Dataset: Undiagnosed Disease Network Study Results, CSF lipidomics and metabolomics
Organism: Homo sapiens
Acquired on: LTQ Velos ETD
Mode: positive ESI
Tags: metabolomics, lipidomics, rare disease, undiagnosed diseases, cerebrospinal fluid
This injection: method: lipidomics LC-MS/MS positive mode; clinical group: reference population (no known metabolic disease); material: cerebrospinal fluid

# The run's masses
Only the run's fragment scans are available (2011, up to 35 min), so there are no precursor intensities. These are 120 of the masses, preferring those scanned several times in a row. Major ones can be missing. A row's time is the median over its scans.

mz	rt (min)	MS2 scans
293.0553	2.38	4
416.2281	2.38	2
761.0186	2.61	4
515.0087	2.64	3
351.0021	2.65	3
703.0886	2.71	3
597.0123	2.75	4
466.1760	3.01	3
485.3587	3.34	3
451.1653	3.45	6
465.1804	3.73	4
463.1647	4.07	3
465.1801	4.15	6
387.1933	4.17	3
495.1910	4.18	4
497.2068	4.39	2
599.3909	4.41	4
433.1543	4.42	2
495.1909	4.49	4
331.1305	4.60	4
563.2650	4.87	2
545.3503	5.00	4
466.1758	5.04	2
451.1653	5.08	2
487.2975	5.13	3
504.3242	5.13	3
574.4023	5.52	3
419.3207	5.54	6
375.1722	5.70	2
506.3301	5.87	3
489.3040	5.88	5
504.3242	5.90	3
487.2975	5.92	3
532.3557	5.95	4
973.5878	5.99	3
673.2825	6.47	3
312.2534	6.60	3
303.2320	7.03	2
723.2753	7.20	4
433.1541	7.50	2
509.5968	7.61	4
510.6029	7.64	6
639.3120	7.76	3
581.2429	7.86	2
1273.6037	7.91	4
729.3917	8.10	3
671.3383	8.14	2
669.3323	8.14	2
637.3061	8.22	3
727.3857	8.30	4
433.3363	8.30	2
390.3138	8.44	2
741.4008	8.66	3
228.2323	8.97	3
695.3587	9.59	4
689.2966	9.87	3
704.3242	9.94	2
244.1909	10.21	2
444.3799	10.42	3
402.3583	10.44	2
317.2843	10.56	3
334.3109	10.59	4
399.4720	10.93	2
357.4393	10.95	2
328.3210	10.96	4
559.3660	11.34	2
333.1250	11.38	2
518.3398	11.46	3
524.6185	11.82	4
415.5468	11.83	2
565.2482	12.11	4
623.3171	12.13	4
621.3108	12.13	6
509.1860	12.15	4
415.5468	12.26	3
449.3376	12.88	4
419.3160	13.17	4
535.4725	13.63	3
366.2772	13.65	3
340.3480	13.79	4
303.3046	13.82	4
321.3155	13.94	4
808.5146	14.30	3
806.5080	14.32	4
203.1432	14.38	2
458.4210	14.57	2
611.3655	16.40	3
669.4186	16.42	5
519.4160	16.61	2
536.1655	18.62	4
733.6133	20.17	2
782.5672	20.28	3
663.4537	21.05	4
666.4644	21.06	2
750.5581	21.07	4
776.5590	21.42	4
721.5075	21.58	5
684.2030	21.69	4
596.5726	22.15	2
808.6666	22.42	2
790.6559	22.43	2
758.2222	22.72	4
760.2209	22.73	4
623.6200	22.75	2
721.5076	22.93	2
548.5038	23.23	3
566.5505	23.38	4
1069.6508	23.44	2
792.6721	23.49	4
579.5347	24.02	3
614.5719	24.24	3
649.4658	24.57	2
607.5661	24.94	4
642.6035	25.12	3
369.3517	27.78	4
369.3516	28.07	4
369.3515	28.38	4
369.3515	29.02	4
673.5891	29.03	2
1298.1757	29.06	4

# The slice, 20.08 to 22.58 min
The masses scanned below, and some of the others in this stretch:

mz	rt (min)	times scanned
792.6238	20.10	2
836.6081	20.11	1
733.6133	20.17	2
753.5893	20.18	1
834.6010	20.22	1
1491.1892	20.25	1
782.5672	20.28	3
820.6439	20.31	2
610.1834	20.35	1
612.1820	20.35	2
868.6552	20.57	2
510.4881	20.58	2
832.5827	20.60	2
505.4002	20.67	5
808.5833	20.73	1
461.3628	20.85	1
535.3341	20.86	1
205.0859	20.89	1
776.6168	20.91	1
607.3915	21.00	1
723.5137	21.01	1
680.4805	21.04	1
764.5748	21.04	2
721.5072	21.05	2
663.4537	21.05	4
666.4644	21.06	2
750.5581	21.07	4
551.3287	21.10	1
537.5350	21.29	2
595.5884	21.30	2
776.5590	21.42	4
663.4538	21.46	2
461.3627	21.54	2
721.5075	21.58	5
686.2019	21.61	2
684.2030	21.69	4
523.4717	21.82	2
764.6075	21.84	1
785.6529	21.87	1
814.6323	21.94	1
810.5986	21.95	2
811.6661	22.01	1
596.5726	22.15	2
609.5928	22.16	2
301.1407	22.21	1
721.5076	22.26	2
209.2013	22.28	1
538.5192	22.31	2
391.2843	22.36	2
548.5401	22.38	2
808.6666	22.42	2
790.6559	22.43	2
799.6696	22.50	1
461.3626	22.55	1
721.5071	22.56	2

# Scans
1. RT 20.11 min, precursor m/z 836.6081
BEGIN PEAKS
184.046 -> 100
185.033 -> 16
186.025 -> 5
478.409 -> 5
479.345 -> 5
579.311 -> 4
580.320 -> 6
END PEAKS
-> Best ion formula, uncertain: C44H86NO13+. This scan alone may not settle the call. Confidence 0.68.
Peaks: 478.409 C26H56NO6+ | 186.025 C3H8NO8+ | 185.033 C7H7NO5+• | 184.046 C4H10NO7+

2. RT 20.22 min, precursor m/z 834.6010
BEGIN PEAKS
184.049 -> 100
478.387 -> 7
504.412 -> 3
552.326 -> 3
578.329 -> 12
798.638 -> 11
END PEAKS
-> Best ion formula, uncertain: C48H85NO8P+. Confidence 0.63.

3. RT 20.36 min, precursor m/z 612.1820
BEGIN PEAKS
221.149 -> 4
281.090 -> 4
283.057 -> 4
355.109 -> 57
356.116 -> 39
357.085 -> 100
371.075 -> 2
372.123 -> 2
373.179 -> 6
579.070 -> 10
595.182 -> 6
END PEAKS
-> Likely siloxane background ion. This scan alone may not settle the call. Confidence 0.93.

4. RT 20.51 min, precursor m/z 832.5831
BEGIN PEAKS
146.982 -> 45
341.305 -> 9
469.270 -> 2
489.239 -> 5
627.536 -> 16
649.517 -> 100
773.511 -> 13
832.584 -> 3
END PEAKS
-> Tentatively the lipid PC 38:4 (C46H84NO8P, [M+Na]+). Confidence 0.50.
Peaks: 832.584 precursor | 773.511 C43H75NaO8P+ loss of C3H9N | 627.536 C41H71O4+ | 489.239 C25H39NaO6P+ | 341.305 C21H41O3+ | 146.982 C2H5NaO4P+

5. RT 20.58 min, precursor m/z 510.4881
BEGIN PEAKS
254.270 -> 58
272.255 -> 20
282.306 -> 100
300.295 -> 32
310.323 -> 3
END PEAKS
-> Best ion formula, uncertain: C32H64NO3+. Much of the strong signal is not assigned to this ion.

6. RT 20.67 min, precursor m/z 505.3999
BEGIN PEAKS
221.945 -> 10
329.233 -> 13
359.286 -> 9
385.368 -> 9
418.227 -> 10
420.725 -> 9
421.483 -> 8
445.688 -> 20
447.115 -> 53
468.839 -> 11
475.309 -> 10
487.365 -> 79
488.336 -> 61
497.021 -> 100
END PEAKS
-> Best ion formula, uncertain: C30H53N2O4+. This scan alone may not settle the call.

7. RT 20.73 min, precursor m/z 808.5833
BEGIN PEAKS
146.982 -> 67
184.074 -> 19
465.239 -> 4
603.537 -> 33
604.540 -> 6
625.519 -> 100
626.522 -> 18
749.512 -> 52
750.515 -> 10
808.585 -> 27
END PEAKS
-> The ion is C44H84NNaO8P+. Confidence 0.95. Likely class: Glycerophospholipids.
Peaks: 808.585 precursor | 749.512 C41H75NaO8P+ loss of C3H9N | 603.537 C39H71O4+ | 146.982 C2H5NaO4P+

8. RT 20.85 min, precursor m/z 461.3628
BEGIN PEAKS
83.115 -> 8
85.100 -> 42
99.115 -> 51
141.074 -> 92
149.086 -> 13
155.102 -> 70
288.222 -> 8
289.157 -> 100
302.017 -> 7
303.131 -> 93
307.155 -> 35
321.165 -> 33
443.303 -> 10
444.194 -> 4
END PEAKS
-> The ion is C29H49O4+. This scan alone may not settle the call. Much of the strong signal is not assigned to this ion.

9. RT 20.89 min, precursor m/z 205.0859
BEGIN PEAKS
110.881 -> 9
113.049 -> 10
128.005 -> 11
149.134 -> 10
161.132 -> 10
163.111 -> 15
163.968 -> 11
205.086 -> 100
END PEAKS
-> Best ion formula, uncertain: C12H13O3+. This scan alone may not settle the call.

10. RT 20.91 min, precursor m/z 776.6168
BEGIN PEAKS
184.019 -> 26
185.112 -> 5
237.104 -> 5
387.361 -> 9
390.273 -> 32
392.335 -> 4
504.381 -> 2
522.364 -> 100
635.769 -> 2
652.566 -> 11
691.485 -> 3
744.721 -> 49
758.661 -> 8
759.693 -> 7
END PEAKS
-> Best ion formula, uncertain: C43H87NO8P+.

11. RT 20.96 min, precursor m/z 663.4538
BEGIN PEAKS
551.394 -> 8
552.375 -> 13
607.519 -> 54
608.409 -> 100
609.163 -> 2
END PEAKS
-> Best ion formula, uncertain: C42H64O4P+. This scan alone may not settle the call.

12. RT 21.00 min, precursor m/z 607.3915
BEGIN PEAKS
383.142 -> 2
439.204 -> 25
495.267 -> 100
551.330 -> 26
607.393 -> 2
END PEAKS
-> C38H56O4P+; most likely C38H55O4P as [M+H]+. No structure assigned. Confidence 0.88. Likely class: Organic phosphoric acids and derivatives.
Ranked candidates for C38H55O4P [M+H]+: CC(C)(C)c1ccc(OP(=O)(Oc2ccc(C(C)(C)C)cc2C(C)(C)C)Oc2ccc(C(C)(C)C)cc2C(C)(C)C)cc1 (in silico): 16% | (2-tert-butylphenyl) bis(2,4-ditert-butylphenyl) phosphate, CC(C)(C)c1ccc(OP(=O)(Oc2ccccc2C(C)(C)C)Oc2ccc(C(C)(C)C)cc2C(C)(C)C)c(C(C)(C)C)c1: 4% | none of these: 80%
Peaks: 607.393 precursor | 551.330 C34H48O4P+ loss of C4H8 | 495.267 C30H40O4P+ loss of C8H16 | 439.204 C26H32O4P+ loss of C12H24

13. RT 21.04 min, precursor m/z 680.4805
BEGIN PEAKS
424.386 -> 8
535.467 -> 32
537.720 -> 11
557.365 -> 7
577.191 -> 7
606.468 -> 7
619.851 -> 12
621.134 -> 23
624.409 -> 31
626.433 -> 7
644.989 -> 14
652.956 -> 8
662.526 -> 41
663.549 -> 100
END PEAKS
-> Best ion formula, uncertain: C42H67NO4P+. This ion alone may not settle the call. Much of the strong signal is not assigned to this ion.

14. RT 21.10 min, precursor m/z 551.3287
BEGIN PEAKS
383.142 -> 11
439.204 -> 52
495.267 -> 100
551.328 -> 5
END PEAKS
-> C34H48O4P+; most likely C34H47O4P as [M+H]+. No structure assigned. Confidence 0.75.
Ranked candidates for C34H47O4P [M+H]+: bis(2,4-ditert-butylphenyl) phenyl phosphate, CC(C)(C)c1ccc(OP(=O)(Oc2ccccc2)Oc2ccc(C(C)(C)C)cc2C(C)(C)C)c(C(C)(C)C)c1: 28% | CC(C)(C)c1ccc(OP(=O)(Oc2ccc(C(C)(C)C)cc2)Oc2ccc(C(C)(C)C)cc2C(C)(C)C)cc1 (in silico): 3% | none of these: 69%
Peaks: 551.328 precursor | 495.267 C30H40O4P+ loss of C4H8 | 439.204 C26H32O4P+ loss of C8H16 | 383.142 C22H24O4P+ loss of C12H24

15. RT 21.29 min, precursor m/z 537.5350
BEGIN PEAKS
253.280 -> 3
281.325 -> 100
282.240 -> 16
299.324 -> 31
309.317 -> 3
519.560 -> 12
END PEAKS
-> Best ion formula, uncertain: C34H69N2O2+. This scan alone may not settle the call. Much of the strong signal is not assigned to this ion.

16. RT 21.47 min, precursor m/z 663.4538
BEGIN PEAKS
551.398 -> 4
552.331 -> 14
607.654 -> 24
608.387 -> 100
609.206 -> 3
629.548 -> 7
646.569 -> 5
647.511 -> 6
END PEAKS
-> The ion is C42H64O4P+. This scan alone may not settle the call. Much of the strong signal is not assigned to this ion.

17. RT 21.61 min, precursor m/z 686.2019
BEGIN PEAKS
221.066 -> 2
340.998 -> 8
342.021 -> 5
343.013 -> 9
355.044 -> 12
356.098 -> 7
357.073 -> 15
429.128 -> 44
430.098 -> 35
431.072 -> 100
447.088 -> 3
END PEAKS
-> Likely siloxane background ion. This scan alone may not settle the call. Confidence 0.93.

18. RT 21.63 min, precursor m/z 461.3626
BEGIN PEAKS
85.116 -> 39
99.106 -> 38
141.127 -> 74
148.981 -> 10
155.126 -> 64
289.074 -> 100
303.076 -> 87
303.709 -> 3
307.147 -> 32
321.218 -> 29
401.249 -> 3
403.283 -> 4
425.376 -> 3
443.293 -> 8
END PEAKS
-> Best ion formula, uncertain: C29H49O4+. Much of the strong signal is not assigned to this ion.

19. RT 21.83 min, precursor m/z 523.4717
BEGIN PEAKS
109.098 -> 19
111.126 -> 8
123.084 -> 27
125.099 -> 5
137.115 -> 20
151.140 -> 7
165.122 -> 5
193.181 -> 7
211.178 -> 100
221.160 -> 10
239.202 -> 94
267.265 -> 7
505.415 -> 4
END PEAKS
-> The ion is C33H63O4+. This scan alone may not settle the call.

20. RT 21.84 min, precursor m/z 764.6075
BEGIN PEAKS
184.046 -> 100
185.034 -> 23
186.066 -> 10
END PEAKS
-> Best ion formula, uncertain: C42H85NO8P+. What was isolated is the M+2 isotope of that ion.

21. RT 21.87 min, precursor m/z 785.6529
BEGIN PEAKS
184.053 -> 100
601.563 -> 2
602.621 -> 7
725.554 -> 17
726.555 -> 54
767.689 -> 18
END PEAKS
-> Probably SM 40:2;O2, C45H89N2O6P, as [M+H]+. This scan alone may not settle the call. Confidence 0.75.

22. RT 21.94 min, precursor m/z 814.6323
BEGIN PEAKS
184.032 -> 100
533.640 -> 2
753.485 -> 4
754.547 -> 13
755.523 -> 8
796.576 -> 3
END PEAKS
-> C46H89NO8P+; most likely C46H88NO8P as [M+H]+. No structure assigned. This scan alone may not settle the call. Confidence 0.74.

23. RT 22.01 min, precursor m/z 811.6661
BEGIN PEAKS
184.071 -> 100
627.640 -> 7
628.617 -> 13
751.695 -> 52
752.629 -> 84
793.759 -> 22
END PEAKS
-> Best ion formula, uncertain: C47H92N2O6P+.

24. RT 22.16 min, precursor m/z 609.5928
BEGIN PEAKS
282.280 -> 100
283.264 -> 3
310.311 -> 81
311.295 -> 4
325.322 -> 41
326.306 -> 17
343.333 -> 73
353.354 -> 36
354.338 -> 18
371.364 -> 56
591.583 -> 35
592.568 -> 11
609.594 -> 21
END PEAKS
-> C38H77N2O3+; most likely C38H76N2O3 as [M+H]+. No structure assigned. Confidence 0.99.
Peaks: 609.594 precursor | 592.568 C38H74NO3+ loss of NH3 | 591.583 C38H75N2O2+ loss of H2O | 371.364 C22H47N2O2+ | 354.338 C22H44NO2+ | 353.354 C22H45N2O+ | 343.333 C20H43N2O2+ | 326.306 C20H40NO2+ | 325.322 C20H41N2O+ | 310.311 C20H40NO+ | 282.280 C18H36NO+

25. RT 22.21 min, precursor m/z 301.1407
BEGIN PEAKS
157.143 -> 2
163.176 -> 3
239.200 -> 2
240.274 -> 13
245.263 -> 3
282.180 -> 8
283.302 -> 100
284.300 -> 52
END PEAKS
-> The ion is C16H22NaO4+. This ion alone may not settle the call.

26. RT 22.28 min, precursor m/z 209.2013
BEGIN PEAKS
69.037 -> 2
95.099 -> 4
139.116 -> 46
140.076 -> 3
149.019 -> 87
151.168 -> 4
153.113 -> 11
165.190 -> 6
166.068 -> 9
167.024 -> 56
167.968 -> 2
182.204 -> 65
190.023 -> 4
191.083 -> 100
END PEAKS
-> The ion is C13H25N2+. This scan alone may not settle the call. Much of the strong signal is not assigned to this ion.

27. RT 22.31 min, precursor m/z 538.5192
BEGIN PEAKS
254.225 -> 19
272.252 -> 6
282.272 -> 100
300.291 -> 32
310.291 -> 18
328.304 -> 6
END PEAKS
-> Best ion formula, uncertain: C34H68NO3+. Much of the strong signal is not assigned to this ion.

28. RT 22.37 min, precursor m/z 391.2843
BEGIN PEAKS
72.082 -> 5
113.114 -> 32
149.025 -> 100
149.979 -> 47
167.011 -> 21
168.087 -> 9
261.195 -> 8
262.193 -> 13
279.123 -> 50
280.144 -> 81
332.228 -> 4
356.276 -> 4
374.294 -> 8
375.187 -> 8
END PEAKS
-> Best ion formula, uncertain: C24H39O4+. Much of the strong signal is not assigned to this ion.

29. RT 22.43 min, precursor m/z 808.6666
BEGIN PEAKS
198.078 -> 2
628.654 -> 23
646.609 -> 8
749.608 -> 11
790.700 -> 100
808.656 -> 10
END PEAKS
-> The ion is C48H90NO8+. This scan alone may not settle the call. Much of the strong signal is not assigned to this ion.

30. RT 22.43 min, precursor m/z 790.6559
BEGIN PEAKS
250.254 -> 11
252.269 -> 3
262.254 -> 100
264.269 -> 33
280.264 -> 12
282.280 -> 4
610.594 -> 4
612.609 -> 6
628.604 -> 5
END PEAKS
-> Tentatively the lipid HexCer 42:3;O2 (C48H89NO8, [M+H-H2O]+). Confidence 0.57.
Peaks: 628.604 C42H78NO2+ loss of C6H10O5 | 612.609 C42H78NO+ loss of C6H10O6 | 610.594 C42H76NO+ loss of C6H12O6 | 280.264 C18H34NO+ | 264.269 C18H34N+ | 262.254 C18H32N+ | 250.254 C17H32N+

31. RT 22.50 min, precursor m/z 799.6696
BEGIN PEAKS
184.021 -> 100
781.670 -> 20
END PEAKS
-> Best ion formula, uncertain: C46H92N2O6P+. This scan alone may not settle the call. Much of the strong signal is not assigned to this ion.

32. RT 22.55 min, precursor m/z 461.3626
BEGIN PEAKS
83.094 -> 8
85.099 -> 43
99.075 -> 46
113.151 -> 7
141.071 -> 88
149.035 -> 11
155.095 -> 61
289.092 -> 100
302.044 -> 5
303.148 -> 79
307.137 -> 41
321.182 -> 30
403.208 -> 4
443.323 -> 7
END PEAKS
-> The ion is C29H49O4+. This scan alone may not settle the call. Much of the strong signal is not assigned to this ion.

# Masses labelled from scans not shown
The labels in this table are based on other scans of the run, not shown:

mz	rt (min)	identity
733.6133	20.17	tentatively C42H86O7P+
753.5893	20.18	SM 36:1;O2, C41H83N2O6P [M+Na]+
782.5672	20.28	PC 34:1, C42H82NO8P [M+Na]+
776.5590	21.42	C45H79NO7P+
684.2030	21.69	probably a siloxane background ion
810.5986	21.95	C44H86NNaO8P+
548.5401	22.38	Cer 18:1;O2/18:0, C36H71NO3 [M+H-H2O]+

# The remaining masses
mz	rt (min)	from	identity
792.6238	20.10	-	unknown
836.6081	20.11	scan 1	tentatively C44H86NO13+
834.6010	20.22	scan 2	tentatively C48H85NO8P+
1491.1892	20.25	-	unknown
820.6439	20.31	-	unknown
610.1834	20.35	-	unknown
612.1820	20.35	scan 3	probably a siloxane background ion
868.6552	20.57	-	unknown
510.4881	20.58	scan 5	tentatively C32H64NO3+ (the spectrum may be mixed)
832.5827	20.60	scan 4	tentatively PC 38:4, C46H84NO8P [M+Na]+
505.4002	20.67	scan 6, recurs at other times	tentatively C30H53N2O4+ (perhaps background, or a peak's tail)
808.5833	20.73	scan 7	C44H84NNaO8P+
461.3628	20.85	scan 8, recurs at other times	probably C29H49O4+ (the spectrum may be mixed) (perhaps background, or a peak's tail)
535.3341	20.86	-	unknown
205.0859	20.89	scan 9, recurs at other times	tentatively C12H13O3+ (perhaps background, or a peak's tail)
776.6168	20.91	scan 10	tentatively C43H87NO8P+
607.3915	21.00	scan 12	probably C38H55O4P [M+H]+
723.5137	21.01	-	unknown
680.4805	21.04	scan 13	tentatively C42H67NO4P+ (the spectrum may be mixed)
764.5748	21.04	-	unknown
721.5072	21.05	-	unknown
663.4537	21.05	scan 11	tentatively C42H64O4P+
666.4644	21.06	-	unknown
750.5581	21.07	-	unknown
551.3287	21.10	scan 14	probably C34H47O4P [M+H]+
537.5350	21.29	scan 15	tentatively C34H69N2O2+ (the spectrum may be mixed)
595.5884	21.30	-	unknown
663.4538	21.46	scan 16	probably C42H64O4P+ (the spectrum may be mixed)
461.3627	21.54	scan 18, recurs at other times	tentatively C29H49O4+ (the spectrum may be mixed) (perhaps background, or a peak's tail)
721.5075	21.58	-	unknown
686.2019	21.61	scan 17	probably a siloxane background ion
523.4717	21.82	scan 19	probably C33H63O4+
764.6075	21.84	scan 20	perhaps an isotope peak of C42H85NO8P+
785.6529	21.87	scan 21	likely SM 40:2;O2, C45H89N2O6P [M+H]+
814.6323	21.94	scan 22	probably C46H88NO8P [M+H]+
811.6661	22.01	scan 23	tentatively C47H92N2O6P+
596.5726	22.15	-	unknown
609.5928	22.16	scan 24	probably C38H76N2O3 [M+H]+
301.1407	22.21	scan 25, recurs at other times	probably C16H22NaO4+ (perhaps background, or a peak's tail)
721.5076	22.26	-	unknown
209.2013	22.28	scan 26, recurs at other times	probably C13H25N2+ (the spectrum may be mixed) (perhaps background, or a peak's tail)
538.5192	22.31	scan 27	tentatively C34H68NO3+ (the spectrum may be mixed)
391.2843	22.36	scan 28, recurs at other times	tentatively C24H39O4+ (the spectrum may be mixed) (perhaps background, or a peak's tail)
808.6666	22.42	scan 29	probably C48H90NO8+ (the spectrum may be mixed)
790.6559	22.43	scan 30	tentatively HexCer 42:3;O2, C48H89NO8 [M+H-H2O]+
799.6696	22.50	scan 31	tentatively C46H92N2O6P+ (the spectrum may be mixed)
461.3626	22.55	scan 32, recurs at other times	probably C29H49O4+ (the spectrum may be mixed) (perhaps background, or a peak's tail)
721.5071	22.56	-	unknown